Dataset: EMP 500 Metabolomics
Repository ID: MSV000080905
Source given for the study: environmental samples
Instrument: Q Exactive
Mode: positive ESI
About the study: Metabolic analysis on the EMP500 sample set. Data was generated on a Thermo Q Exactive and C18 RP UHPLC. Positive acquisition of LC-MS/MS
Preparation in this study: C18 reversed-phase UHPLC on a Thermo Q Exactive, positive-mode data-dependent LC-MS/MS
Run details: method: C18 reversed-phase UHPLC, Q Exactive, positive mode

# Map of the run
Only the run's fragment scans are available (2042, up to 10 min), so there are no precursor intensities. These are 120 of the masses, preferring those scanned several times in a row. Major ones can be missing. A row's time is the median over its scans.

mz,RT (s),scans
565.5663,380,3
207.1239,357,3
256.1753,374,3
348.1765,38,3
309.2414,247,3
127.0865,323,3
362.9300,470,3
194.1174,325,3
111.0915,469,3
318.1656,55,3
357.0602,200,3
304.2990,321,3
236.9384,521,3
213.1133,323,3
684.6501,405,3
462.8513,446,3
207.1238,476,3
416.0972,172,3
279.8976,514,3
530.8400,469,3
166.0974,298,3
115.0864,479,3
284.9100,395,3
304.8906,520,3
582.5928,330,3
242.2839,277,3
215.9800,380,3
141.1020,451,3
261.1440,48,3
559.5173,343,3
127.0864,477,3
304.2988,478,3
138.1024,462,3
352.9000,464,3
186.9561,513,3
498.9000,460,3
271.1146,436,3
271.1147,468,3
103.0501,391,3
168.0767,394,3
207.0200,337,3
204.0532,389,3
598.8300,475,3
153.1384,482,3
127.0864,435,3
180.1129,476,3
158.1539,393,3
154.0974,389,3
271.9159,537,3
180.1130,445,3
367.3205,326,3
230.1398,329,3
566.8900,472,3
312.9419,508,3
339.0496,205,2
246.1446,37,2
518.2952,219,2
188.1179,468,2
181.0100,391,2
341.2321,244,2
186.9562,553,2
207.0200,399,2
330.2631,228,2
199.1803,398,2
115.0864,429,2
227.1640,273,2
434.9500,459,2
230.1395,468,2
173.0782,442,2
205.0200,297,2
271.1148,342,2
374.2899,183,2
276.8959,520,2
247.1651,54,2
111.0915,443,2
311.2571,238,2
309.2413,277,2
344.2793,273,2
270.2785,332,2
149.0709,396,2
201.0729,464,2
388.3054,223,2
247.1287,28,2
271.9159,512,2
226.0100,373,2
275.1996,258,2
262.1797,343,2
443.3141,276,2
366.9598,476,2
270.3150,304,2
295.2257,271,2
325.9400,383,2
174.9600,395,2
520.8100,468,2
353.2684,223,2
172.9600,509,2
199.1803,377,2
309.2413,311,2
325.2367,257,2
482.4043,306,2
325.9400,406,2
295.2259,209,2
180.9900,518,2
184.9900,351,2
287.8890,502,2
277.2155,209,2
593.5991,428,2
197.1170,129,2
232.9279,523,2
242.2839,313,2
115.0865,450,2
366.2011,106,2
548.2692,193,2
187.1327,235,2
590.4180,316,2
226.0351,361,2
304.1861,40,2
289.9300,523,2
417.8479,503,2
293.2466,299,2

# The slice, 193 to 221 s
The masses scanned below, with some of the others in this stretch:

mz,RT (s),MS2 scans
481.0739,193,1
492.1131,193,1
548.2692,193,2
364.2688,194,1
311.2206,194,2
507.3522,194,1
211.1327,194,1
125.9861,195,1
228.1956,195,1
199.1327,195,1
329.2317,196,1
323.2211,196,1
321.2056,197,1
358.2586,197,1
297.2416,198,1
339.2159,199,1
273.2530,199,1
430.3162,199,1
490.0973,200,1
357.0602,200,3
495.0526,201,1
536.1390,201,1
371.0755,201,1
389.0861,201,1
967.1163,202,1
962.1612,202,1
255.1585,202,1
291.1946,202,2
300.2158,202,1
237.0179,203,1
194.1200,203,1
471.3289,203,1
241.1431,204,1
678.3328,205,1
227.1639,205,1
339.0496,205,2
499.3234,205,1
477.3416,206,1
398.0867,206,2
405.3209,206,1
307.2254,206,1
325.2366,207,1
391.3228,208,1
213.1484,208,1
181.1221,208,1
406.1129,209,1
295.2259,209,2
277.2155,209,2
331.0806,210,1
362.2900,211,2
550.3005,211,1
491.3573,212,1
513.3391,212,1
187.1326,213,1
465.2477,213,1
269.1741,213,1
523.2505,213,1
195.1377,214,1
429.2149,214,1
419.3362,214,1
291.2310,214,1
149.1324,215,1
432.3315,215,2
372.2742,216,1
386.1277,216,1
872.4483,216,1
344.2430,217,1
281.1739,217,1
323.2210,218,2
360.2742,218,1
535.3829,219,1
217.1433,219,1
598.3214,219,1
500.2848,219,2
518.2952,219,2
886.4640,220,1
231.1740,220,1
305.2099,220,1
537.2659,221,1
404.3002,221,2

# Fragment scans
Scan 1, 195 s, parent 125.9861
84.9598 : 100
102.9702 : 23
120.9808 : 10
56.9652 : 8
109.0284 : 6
Likely calcium adduct ion: CaC3H4NO2+. Confidence 0.65.

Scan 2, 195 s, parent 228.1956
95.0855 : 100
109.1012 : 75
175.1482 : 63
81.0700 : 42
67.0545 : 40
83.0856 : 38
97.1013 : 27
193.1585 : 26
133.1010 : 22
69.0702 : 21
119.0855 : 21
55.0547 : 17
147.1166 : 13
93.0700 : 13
Composition C13H26NO2+; not identified further. Confidence 1.00. Likely class: Fatty Acyls.
Peak assignments:
55.0547: C4H7+
67.0545: C5H7+
69.0702: C5H9+
81.0700: C6H9+
83.0856: C6H11+
93.0700: C7H9+
95.0855: C7H11+
97.1013: C7H13+
109.1012: C8H13+
119.0855: C9H11+
133.1010: C10H13+
147.1166: C11H15+
175.1482: C13H19+ (2 H2O + NH3 lost)
193.1585: C13H21O+ (H2O + NH3 lost)

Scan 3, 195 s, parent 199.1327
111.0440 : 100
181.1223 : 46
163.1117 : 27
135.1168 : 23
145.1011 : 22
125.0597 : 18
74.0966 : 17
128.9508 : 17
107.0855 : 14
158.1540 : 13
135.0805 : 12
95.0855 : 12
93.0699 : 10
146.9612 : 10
Composition C11H19O3+; not identified further. Confidence 1.00.
Peak assignments:
93.0699: C7H9+
95.0855: C7H11+
107.0855: C8H11+ (C3H8O3 lost)
111.0440: C6H7O2+ (C5H12O lost)
125.0597: C7H9O2+ (C4H10O lost)
135.0805: C9H11O+
135.1168: C10H15+ (CH2O2 + H2O lost)
145.1011: C11H13+ (3 H2O lost)
163.1117: C11H15O+ (2 H2O lost)
181.1223: C11H17O2+ (H2O lost)

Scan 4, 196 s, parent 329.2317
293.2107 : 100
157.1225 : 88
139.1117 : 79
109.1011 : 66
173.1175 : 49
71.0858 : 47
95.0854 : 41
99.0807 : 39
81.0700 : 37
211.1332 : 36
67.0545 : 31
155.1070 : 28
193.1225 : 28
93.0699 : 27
Likely formula C18H32O5 ([M+H]+, ion C18H33O5+). Confidence 0.83.
Peak assignments:
67.0545: C5H7+
71.0858: C5H11+
81.0700: C6H9+
93.0699: C7H9+
95.0854: C7H11+
99.0807: C6H11O+
109.1011: C8H13+
139.1117: C9H15O+
155.1070: C9H15O2+
157.1225: C9H17O2+
173.1175: C9H17O3+
211.1332: C12H19O3+
293.2107: C18H29O3+ (2 H2O lost)

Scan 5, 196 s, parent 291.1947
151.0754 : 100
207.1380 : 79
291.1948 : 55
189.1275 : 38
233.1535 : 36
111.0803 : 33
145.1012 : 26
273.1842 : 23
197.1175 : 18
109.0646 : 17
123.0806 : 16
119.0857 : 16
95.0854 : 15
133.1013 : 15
Composition C18H27O3+; not identified further. Confidence 0.99.
Peak assignments:
95.0854: C7H11+
109.0646: C7H9O+
111.0803: C7H11O+
119.0857: C9H11+
123.0806: C8H11O+
133.1013: C10H13+
145.1012: C11H13+
151.0754: C9H11O2+
189.1275: C13H17O+
197.1175: C11H17O3+ (C7H10 lost)
207.1380: C13H19O2+ (C5H8O lost)
233.1535: C15H21O2+ (C3H6O lost)
273.1842: C18H25O2+ (H2O lost)
291.1948: C18H27O3+ (precursor)

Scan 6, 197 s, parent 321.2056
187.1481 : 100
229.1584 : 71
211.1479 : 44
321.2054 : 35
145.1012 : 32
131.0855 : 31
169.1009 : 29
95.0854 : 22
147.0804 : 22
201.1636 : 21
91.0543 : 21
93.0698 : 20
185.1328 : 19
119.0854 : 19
Likely formula C19H28O4 ([M+H]+, ion C19H29O4+). Confidence 0.78.
Peak assignments:
91.0543: C7H7+
93.0698: C7H9+
95.0854: C7H11+
119.0854: C9H11+
131.0855: C10H11+
145.1012: C11H13+
147.0804: C10H11O+
169.1009: C13H13+
185.1328: C14H17+
187.1481: C14H19+
201.1636: C15H21+
211.1479: C16H19+
229.1584: C16H21O+ (C3H8O3 lost)
321.2054: C19H29O4+ (precursor)

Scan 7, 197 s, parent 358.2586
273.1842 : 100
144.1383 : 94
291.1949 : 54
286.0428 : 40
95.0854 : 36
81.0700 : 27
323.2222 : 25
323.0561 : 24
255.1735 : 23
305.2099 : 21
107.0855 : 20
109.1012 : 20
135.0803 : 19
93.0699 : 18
Composition C19H36NO5+; not identified further. Confidence 1.00. Likely class: Fatty Acyls.
Peak assignments:
81.0700: C6H9+
93.0699: C7H9+
95.0854: C7H11+
107.0855: C8H11+
109.1012: C8H13+
135.0803: C9H11O+
255.1735: C18H23O+
273.1842: C18H25O2+
291.1949: C18H27O3+
305.2099: C19H29O3+ (2 H2O + NH3 lost)
323.2222: C19H31O4+ (H2O + NH3 lost)

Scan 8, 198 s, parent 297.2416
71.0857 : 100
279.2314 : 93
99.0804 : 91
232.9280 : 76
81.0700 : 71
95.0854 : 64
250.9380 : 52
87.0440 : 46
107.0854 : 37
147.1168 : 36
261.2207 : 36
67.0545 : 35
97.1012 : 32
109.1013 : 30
Composition C18H33O3+; not identified further. Confidence 1.00.
Peak assignments:
67.0545: C5H7+
71.0857: C5H11+
81.0700: C6H9+
87.0440: C4H7O2+
95.0854: C7H11+
97.1012: C7H13+
99.0804: C6H11O+
107.0854: C8H11+
109.1013: C8H13+
147.1168: C11H15+
261.2207: C18H29O+ (2 H2O lost)
279.2314: C18H31O2+ (H2O lost)

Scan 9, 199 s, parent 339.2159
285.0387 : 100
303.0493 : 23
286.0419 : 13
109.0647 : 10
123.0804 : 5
Likely formula C19H30O5 ([M+H]+, ion C19H31O5+). Much of the strong signal is not assigned to this ion.

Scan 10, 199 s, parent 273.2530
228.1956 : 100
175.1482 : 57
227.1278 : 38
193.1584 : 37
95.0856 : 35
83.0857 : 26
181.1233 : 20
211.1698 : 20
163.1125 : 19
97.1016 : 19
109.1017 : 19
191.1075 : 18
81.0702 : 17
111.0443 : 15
Precursor loses C2H7N to 228.1956. Low-mass fragments fit 97.1016 C7H13+, 83.0857 C6H11+.

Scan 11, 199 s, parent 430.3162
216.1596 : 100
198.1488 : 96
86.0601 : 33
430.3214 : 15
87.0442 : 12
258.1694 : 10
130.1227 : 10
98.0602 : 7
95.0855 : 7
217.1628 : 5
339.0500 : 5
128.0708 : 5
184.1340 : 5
Ion formula probably C23H44NO6+. A better scan would help confirm this. Confidence 0.75.
Peak assignments:
86.0601: C4H8NO+
87.0442: C4H7O2+
95.0855: C7H11+
98.0602: C5H8NO+
128.0708: C6H10NO2+
130.1227: C7H16NO+
184.1340: C10H18NO2+
198.1488: C11H20NO2+
216.1596: C11H22NO3+
258.1694: C13H24NO4+
430.3214: C23H44NO6+ (precursor)

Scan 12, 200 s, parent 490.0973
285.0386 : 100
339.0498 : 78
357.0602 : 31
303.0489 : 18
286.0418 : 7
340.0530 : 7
Likely Fumarprotocetraric Acid, Cc1cc(O)c(C=O)c2c1C(=O)Oc1c(COC(=O)C=CC(=O)O)c(O)c(C(=O)O)c(C)c1O2 (C22H16O12, [M+NH4]+). Confidence 0.87. Likely class: Depsides and depsidones.
Chance of each structure:
Fumarprotocetraric Acid, Cc1cc(O)c(C=O)c2c1C(=O)Oc1c(COC(=O)C=CC(=O)O)c(O)c(C(=O)O)c(C)c1O2 as [M+NH4]+: 0.87
Cc1cc(O)c(C=O)c2c1C(=O)Oc1c(CO)c(O)c(C(=O)NC(CC(=O)O)C(=O)O)c(C)c1O2 as [M+H]+ (in silico): 0.03
other: 0.10
Peak assignments:
285.0386: C15H9O6+
303.0489: C15H11O7+
339.0498: C18H11O7+
357.0602: C18H13O8+

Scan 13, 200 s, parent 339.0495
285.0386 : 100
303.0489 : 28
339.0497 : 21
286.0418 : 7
Ion formula probably C18H11O7+. Confidence 0.78.
Peak assignments:
285.0386: C15H9O6+ (C3H2O lost)
339.0497: C18H11O7+ (precursor)

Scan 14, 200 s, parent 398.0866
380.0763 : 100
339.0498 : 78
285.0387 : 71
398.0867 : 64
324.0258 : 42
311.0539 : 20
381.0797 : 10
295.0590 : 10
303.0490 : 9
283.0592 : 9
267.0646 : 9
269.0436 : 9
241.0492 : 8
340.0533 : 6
Composition C20H16NO8+; not identified further. Confidence 0.95.
Peak assignments:
241.0492: C14H9O4+
267.0646: C16H11O4+
269.0436: C15H9O5+
283.0592: C16H11O5+
285.0387: C15H9O6+
295.0590: C17H11O5+
303.0490: C15H11O7+ (C5H5NO lost)
311.0539: C17H11O6+ (C3H5NO2 lost)
339.0498: C18H11O7+ (C2H5NO lost)
380.0763: C20H14NO7+ (H2O lost)
398.0867: C20H16NO8+ (precursor)

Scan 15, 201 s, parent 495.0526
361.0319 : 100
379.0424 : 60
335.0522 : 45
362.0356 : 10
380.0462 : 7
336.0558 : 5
Elutes with scan 12, and the two masses fit one molecule, C22H16O12, as [M+NH4]+ there and [M+Na]+ here. C22H16O12, seen as [M+Na]+; assigned to Fumarprotocetraric Acid, Cc1cc(O)c(C=O)c2c1C(=O)Oc1c(COC(=O)C=CC(=O)O)c(O)c(C(=O)O)c(C)c1O2. Confidence 0.93. Likely class: Depsides and depsidones.
Chance of each structure for C22H16O12 [M+Na]+:
Fumarprotocetraric Acid, Cc1cc(O)c(C=O)c2c1C(=O)Oc1c(COC(=O)C=CC(=O)O)c(O)c(C(=O)O)c(C)c1O2: 0.93
Cc1cc(O)c(C=O)c2c1C(=O)Oc1c(CC(=O)OC=CC(=O)O)c(O)c(C(=O)O)c(C)c1O2: 0.05
other: 0.02
Peak assignments:
335.0522: C17H12NaO6+

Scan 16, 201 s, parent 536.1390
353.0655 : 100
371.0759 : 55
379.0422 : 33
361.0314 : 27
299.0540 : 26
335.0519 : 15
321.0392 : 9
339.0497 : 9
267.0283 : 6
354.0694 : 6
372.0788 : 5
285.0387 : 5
No confident match or formula.

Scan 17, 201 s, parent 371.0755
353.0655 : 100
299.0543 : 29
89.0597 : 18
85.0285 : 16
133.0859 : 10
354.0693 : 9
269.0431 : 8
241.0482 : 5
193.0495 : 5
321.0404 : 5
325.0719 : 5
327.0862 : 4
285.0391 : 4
Composition C19H15O8+; not identified further. Confidence 1.00.
Peak assignments:
85.0285: C4H5O2+
193.0495: C10H9O4+
241.0482: C14H9O4+
269.0431: C15H9O5+
285.0391: C15H9O6+ (C4H6O2 lost)
299.0543: C16H11O6+ (C3H4O2 lost)
325.0719: C18H13O6+ (CH2O2 lost)
327.0862: C18H15O6+ (CO2 lost)
353.0655: C19H13O7+ (H2O lost)

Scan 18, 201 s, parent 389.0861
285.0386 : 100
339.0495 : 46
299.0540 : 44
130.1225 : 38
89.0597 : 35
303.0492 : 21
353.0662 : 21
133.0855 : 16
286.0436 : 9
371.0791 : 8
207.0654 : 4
Likely 9'-methylprotocetraric acid, COCc1c(O)c(C(=O)O)c(C)c2c1OC(=O)c1c(C)cc(O)c(C=O)c1O2 or a close isomer (C19H16O9, [M+H]+). Confidence 0.74.
Chance of each structure for C19H16O9 [M+H]+:
9'-methylprotocetraric acid, COCc1c(O)c(C(=O)O)c(C)c2c1OC(=O)c1c(C)cc(O)c(C=O)c1O2: 0.42
other: 0.58
Peak assignments:
89.0597: C4H9O2+
207.0654: C11H11O4+
285.0386: C15H9O6+
299.0540: C16H11O6+ (C3H6O3 lost)
303.0492: C15H11O7+ (C4H6O2 lost)
339.0495: C18H11O7+
353.0662: C19H13O7+ (2 H2O lost)

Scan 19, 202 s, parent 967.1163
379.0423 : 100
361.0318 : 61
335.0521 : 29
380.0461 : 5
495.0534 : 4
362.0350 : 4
Likely Fumarprotocetraric Acid, Cc1cc(O)c(C=O)c2c1C(=O)Oc1c(COC(=O)C=CC(=O)O)c(O)c(C(=O)O)c(C)c1O2 (C22H16O12, [2M+Na]+). Confidence 0.85. Likely class: Depsides and depsidones. Another ion of the same compound would help confirm this.
Peak assignments:
335.0521: C17H12NaO6+

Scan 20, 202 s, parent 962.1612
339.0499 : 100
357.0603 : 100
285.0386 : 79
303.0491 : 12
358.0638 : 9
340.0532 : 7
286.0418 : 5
Elutes with scan 12, and together they fit one molecule, C22H16O12, as [M+NH4]+ there and [2M+NH4]+ here. Likely Fumarprotocetraric Acid, Cc1cc(O)c(C=O)c2c1C(=O)Oc1c(COC(=O)C=CC(=O)O)c(O)c(C(=O)O)c(C)c1O2 (C22H16O12, [2M+NH4]+). Another ion of the same compound would help confirm this. Confidence 0.85.
Peak assignments:
285.0386: C15H9O6+
303.0491: C15H11O7+
339.0499: C18H11O7+
357.0603: C18H13O8+

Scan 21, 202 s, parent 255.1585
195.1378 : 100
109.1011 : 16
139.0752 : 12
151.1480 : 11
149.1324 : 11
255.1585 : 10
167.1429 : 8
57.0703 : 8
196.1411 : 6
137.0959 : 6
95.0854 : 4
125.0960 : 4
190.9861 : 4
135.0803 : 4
Likely formula C14H22O4 ([M+H]+, ion C14H23O4+). Confidence 0.91.
Peak assignments:
57.0703: C4H9+
95.0854: C7H11+
109.1011: C8H13+
125.0960: C8H13O+
135.0803: C9H11O+
137.0959: C9H13O+
139.0752: C8H11O2+
149.1324: C11H17+
151.1480: C11H19+
167.1429: C11H19O+ (C3H4O3 lost)
195.1378: C12H19O2+ (C2H4O2 lost)
255.1585: C14H23O4+ (precursor)

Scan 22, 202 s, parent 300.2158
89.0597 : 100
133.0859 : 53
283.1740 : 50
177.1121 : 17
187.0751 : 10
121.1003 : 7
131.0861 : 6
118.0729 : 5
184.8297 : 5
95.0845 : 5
Ion formula probably C16H30NO4+. A better scan would help confirm this. Confidence 0.80.
Peak assignments:
95.0845: C7H11+
121.1003: C9H13+
131.0861: C10H11+

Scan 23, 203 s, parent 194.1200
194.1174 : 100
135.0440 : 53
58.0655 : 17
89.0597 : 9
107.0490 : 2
Likely formula C11H15NO2 ([M+H]+, ion C11H16NO2+). Confidence 0.83.
Chance of each structure for C11H15NO2 [M+H]+:
Butyl 4-aminobenzoate, CCCCOC(=O)c1ccc(N)cc1: 0.20
pentyl pyridine-4-carboxylate, CCCCCOC(=O)c1ccncc1: 0.04
other: 0.76
Peak assignments:
58.0655: C3H8N+
107.0490: C7H7O+ (C4H9NO lost)
135.0440: C8H7O2+ (C3H9N lost)
194.1174: C11H16NO2+ (precursor)

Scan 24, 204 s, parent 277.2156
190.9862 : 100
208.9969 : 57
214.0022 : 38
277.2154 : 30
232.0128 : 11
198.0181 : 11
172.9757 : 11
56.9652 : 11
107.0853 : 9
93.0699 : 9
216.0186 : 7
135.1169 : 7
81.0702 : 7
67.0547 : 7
Composition C18H29O2+; not identified further. Possibly formed in the source. Much of the strong signal is not assigned to this ion.

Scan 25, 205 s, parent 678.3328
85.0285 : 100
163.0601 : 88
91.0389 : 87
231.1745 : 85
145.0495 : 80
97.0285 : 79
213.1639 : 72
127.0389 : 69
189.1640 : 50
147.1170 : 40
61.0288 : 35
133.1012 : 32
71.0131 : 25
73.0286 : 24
Formula candidates: C31H52NO15+, score 0.17. Low-mass fragments fit 147.1170 C11H15+, 133.1012 C10H13+, 91.0389 C3H7O3+, 85.0285 C4H5O2+, 73.0286 C3H5O2+, 71.0131 C3H3O2+, 61.0288 C2H5O2+.

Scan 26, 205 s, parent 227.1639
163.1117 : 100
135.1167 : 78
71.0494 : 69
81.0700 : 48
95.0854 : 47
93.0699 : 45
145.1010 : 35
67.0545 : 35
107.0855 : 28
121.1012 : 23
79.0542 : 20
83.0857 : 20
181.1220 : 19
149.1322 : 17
Composition C13H23O3+; not identified further. Confidence 1.00.
Peak assignments:
67.0545: C5H7+
71.0494: C4H7O+
79.0542: C6H7+
81.0700: C6H9+
83.0857: C6H11+
93.0699: C7H9+
95.0854: C7H11+
107.0855: C8H11+
121.1012: C9H13+
135.1167: C10H15+ (C3H8O3 lost)
145.1010: C11H13+
149.1322: C11H17+ (C2H6O3 lost)
163.1117: C11H15O+
181.1220: C11H17O2+ (C2H6O lost)

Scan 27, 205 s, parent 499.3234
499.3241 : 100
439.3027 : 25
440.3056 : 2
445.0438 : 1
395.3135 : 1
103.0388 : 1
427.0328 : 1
Likely formula C25H48O8 ([M+Na]+, ion C25H48NaO8+). Confidence 0.95.
Chance of each structure for C25H48O8 [M+Na]+:
Tetrasclerol A, CCCCCCCCC(O)C(O)CCC(O)C(O)CCCC(CCCCC(=O)O)OC(C)=O: 0.22
other: 0.78
Peak assignments:
103.0388: C4H7O3+
439.3027: C23H44NaO6+ (C2H4O2 lost)
499.3241: C25H48NaO8+ (precursor)

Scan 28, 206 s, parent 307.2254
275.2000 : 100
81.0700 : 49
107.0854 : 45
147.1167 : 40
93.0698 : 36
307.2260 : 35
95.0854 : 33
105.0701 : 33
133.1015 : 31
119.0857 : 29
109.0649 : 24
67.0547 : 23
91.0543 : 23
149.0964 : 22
Composition C19H31O3+; not identified further. Confidence 1.00.
Peak assignments:
67.0547: C5H7+
81.0700: C6H9+
91.0543: C7H7+
93.0698: C7H9+
95.0854: C7H11+
105.0701: C8H9+
107.0854: C8H11+
109.0649: C7H9O+
119.0857: C9H11+
133.1015: C10H13+
147.1167: C11H15+
149.0964: C10H13O+
275.2000: C18H27O2+ (CH4O lost)
307.2260: C19H31O3+ (precursor)

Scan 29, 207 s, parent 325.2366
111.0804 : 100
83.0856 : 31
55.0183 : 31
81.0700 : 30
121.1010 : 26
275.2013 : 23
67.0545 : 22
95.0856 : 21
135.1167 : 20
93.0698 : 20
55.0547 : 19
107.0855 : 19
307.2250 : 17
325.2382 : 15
Tentatively the lipid FA 18:3;O2 methyl ester (C19H32O4, [M+H]+). Confidence 0.51.
Peak assignments:
55.0183: C3H3O+
55.0547: C4H7+
67.0545: C5H7+
81.0700: C6H9+
83.0856: C6H11+
93.0698: C7H9+
95.0856: C7H11+
107.0855: C8H11+
111.0804: C7H11O+
121.1010: C9H13+
135.1167: C10H15+
275.2013: C18H27O2+
307.2250: C19H31O3+ (H2O lost)
325.2382: C19H33O4+ (precursor)

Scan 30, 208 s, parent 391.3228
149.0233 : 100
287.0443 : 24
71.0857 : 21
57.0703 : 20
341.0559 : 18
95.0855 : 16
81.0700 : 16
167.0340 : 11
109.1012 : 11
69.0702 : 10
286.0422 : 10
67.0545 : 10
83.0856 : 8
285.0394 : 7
Composition C25H43O3+; not identified further.

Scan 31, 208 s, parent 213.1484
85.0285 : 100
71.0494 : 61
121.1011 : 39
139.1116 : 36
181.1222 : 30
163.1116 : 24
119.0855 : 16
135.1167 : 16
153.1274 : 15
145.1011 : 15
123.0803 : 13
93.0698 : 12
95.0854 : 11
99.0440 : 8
Likely formula C12H20O3 ([M+H]+, ion C12H21O3+). Confidence 0.96.
Peak assignments:
71.0494: C4H7O+
85.0285: C4H5O2+
93.0698: C7H9+
95.0854: C7H11+
99.0440: C5H7O2+
119.0855: C9H11+
121.1011: C9H13+ (C3H8O3 lost)
123.0803: C8H11O+ (C4H10O2 lost)
135.1167: C10H15+ (C2H6O3 lost)
139.1116: C9H15O+ (C3H6O2 lost)
145.1011: C11H13+
153.1274: C10H17O+ (C2H4O2 lost)
163.1116: C11H15O+
181.1222: C11H17O2+ (CH4O lost)

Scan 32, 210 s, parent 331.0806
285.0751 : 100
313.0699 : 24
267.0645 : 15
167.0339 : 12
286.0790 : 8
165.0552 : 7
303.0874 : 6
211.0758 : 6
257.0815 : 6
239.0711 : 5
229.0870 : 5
Composition C17H15O7+; not identified further. Confidence 1.00.
Peak assignments:
165.0552: C9H9O3+
167.0339: C8H7O4+
211.0758: C14H11O2+
229.0870: C14H13O3+
239.0711: C15H11O3+ (C2H4O4 lost)
257.0815: C15H13O4+ (C2H2O3 lost)
267.0645: C16H11O4+ (CH2O2 + H2O lost)
285.0751: C16H13O5+ (CH2O2 lost)
303.0874: C16H15O6+ (CO lost)
313.0699: C17H13O6+ (H2O lost)

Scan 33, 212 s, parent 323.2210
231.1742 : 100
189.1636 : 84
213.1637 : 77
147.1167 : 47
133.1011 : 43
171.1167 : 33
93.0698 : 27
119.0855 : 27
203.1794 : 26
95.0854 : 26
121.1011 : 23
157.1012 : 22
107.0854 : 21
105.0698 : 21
Composition C19H31O4+; not identified further. Confidence 1.00.
Peak assignments:
93.0698: C7H9+
95.0854: C7H11+
105.0698: C8H9+
107.0854: C8H11+
119.0855: C9H11+
121.1011: C9H13+
133.1011: C10H13+
147.1167: C11H15+
157.1012: C12H13+
171.1167: C13H15+
189.1636: C14H21+
203.1794: C15H23+
213.1637: C16H21+
231.1742: C16H23O+ (C3H8O3 lost)

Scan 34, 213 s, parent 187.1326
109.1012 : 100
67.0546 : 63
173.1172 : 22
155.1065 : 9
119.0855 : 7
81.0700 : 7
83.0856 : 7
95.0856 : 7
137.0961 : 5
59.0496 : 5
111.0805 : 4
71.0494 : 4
Likely formula C10H18O3 ([M+H]+, ion C10H19O3+). Confidence 0.99.
Chance of each structure for C10H18O3 [M+H]+:
Methyl 9-oxononanoate, COC(=O)CCCCCCCC=O: 0.33
other: 0.67
Peak assignments:
59.0496: C3H7O+
67.0546: C5H7+
71.0494: C4H7O+
81.0700: C6H9+
83.0856: C6H11+
95.0856: C7H11+ (C3H8O3 lost)
109.1012: C8H13+ (C2H6O3 lost)
111.0805: C7H11O+ (C3H8O2 lost)
119.0855: C9H11+
137.0961: C9H13O+
155.1065: C9H15O2+ (CH4O lost)
173.1172: C9H17O3+ (CH2 lost)

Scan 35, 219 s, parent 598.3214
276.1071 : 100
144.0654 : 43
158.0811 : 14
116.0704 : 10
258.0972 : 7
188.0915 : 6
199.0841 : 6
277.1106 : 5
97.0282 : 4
Formula candidates: C30H48NO11+, score 0.32. Low-mass fragments fit 144.0654 C6H10NO3+, 116.0704 C5H10NO2+.

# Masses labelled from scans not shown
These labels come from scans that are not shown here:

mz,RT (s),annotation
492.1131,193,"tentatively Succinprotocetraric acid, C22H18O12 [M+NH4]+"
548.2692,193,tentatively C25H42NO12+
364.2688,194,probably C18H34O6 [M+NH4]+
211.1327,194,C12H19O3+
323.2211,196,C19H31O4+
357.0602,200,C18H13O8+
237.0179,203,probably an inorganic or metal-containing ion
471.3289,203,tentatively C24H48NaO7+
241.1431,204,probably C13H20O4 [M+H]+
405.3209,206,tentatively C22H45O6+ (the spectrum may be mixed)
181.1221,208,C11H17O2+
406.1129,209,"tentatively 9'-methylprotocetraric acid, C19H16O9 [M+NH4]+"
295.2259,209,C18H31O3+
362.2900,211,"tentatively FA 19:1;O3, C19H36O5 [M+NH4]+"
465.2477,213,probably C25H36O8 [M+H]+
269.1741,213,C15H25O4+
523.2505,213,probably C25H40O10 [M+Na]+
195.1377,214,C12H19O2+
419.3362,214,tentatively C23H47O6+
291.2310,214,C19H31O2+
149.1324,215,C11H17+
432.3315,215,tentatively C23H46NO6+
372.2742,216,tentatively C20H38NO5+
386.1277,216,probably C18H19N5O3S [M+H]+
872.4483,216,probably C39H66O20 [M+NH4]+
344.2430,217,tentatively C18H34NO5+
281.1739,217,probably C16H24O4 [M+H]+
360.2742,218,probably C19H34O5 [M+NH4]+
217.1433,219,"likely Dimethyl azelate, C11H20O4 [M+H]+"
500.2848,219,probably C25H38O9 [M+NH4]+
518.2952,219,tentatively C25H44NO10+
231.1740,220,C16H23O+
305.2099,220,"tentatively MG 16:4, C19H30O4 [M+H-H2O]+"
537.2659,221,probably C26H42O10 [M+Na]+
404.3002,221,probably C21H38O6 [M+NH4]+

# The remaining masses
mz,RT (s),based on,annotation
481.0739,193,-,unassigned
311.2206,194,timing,probably [M+H-H2O]+ of the molecule that gives 329.2317 (C18H32O5)
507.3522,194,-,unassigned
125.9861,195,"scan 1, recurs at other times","probably a calcium adduct ion (perhaps background, or a peak's tail)"
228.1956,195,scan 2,C13H26NO2+
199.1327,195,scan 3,C11H19O3+
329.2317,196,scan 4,probably C18H32O5 [M+H]+
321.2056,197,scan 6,probably C19H28O4 [M+H]+
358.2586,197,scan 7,C19H36NO5+
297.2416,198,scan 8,C18H33O3+
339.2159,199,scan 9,probably C19H30O5 [M+H]+ (the spectrum may be mixed)
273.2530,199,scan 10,unassigned
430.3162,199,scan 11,tentatively C23H44NO6+
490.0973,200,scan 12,"likely Fumarprotocetraric Acid, C22H16O12 [M+NH4]+"
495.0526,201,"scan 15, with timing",probably [M+Na]+ of the molecule that gives 490.0973 (likely Fumarprotocetraric Acid)
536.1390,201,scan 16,unassigned
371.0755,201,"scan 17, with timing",probably [M+H-H2O]+ of the molecule that gives 389.0861 (likely 9'-methylprotocetraric acid or an isomer)
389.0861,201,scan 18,"likely 9'-methylprotocetraric acid or an isomer, C19H16O9 [M+H]+"
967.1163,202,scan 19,"likely Fumarprotocetraric Acid, C22H16O12 [2M+Na]+"
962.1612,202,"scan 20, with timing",probably [2M+NH4]+ of the molecule that gives 490.0973 (likely Fumarprotocetraric Acid)
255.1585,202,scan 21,probably C14H22O4 [M+H]+
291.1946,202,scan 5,C18H27O3+
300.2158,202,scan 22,tentatively C16H30NO4+
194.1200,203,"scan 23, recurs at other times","probably C11H15NO2 [M+H]+ (perhaps background, or a peak's tail)"
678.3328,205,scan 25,unassigned
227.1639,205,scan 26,C13H23O3+
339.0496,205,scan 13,tentatively C18H11O7+
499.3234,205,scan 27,probably C25H48O8 [M+Na]+
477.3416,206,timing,probably [M+H]+ of the molecule that gives 499.3234 (C25H48O8)
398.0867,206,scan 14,C20H16NO8+
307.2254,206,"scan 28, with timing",probably [M+H-H2O]+ of the molecule that gives 325.2366 (tentatively FA 18:3;O2 methyl ester)
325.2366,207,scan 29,"tentatively FA 18:3;O2 methyl ester, C19H32O4 [M+H]+"
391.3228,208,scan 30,probably C25H43O3+
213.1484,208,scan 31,probably C12H20O3 [M+H]+
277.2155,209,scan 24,probably C18H29O2+ (the spectrum may be mixed)
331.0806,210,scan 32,C17H15O7+
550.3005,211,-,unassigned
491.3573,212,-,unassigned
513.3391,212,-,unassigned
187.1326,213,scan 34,probably C10H18O3 [M+H]+
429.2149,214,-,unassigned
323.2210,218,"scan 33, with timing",probably [M+H]+ of the molecule that gives 305.2099 (tentatively MG 16:4)
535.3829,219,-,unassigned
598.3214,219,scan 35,unassigned
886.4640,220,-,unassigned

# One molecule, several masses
- At 196 s, 2 masses probably come from one molecule, C18H32O5: 329.2317 [M+H]+ and 311.2206 [M+H-H2O]+.
- At 200 s, 3 masses probably come from one molecule, likely Fumarprotocetraric Acid (C22H16O12): 490.0973 [M+NH4]+, 495.0526 [M+Na]+ and 962.1612 [2M+NH4]+.
- At 201 s, 2 masses probably come from one molecule, likely 9'-methylprotocetraric acid or an isomer (C19H16O9): 389.0861 [M+H]+ and 371.0755 [M+H-H2O]+.
- At 205 s, 2 masses probably come from one molecule, C25H48O8: 499.3234 [M+Na]+ and 477.3416 [M+H]+.
- At 207 s, 2 masses probably come from one molecule, tentatively FA 18:3;O2 methyl ester (C19H32O4): 325.2366 [M+H]+ and 307.2254 [M+H-H2O]+.
- At 220 s, 2 masses probably come from one molecule, tentatively MG 16:4 (C19H30O4): 305.2099 [M+H-H2O]+ and 323.2210 [M+H]+.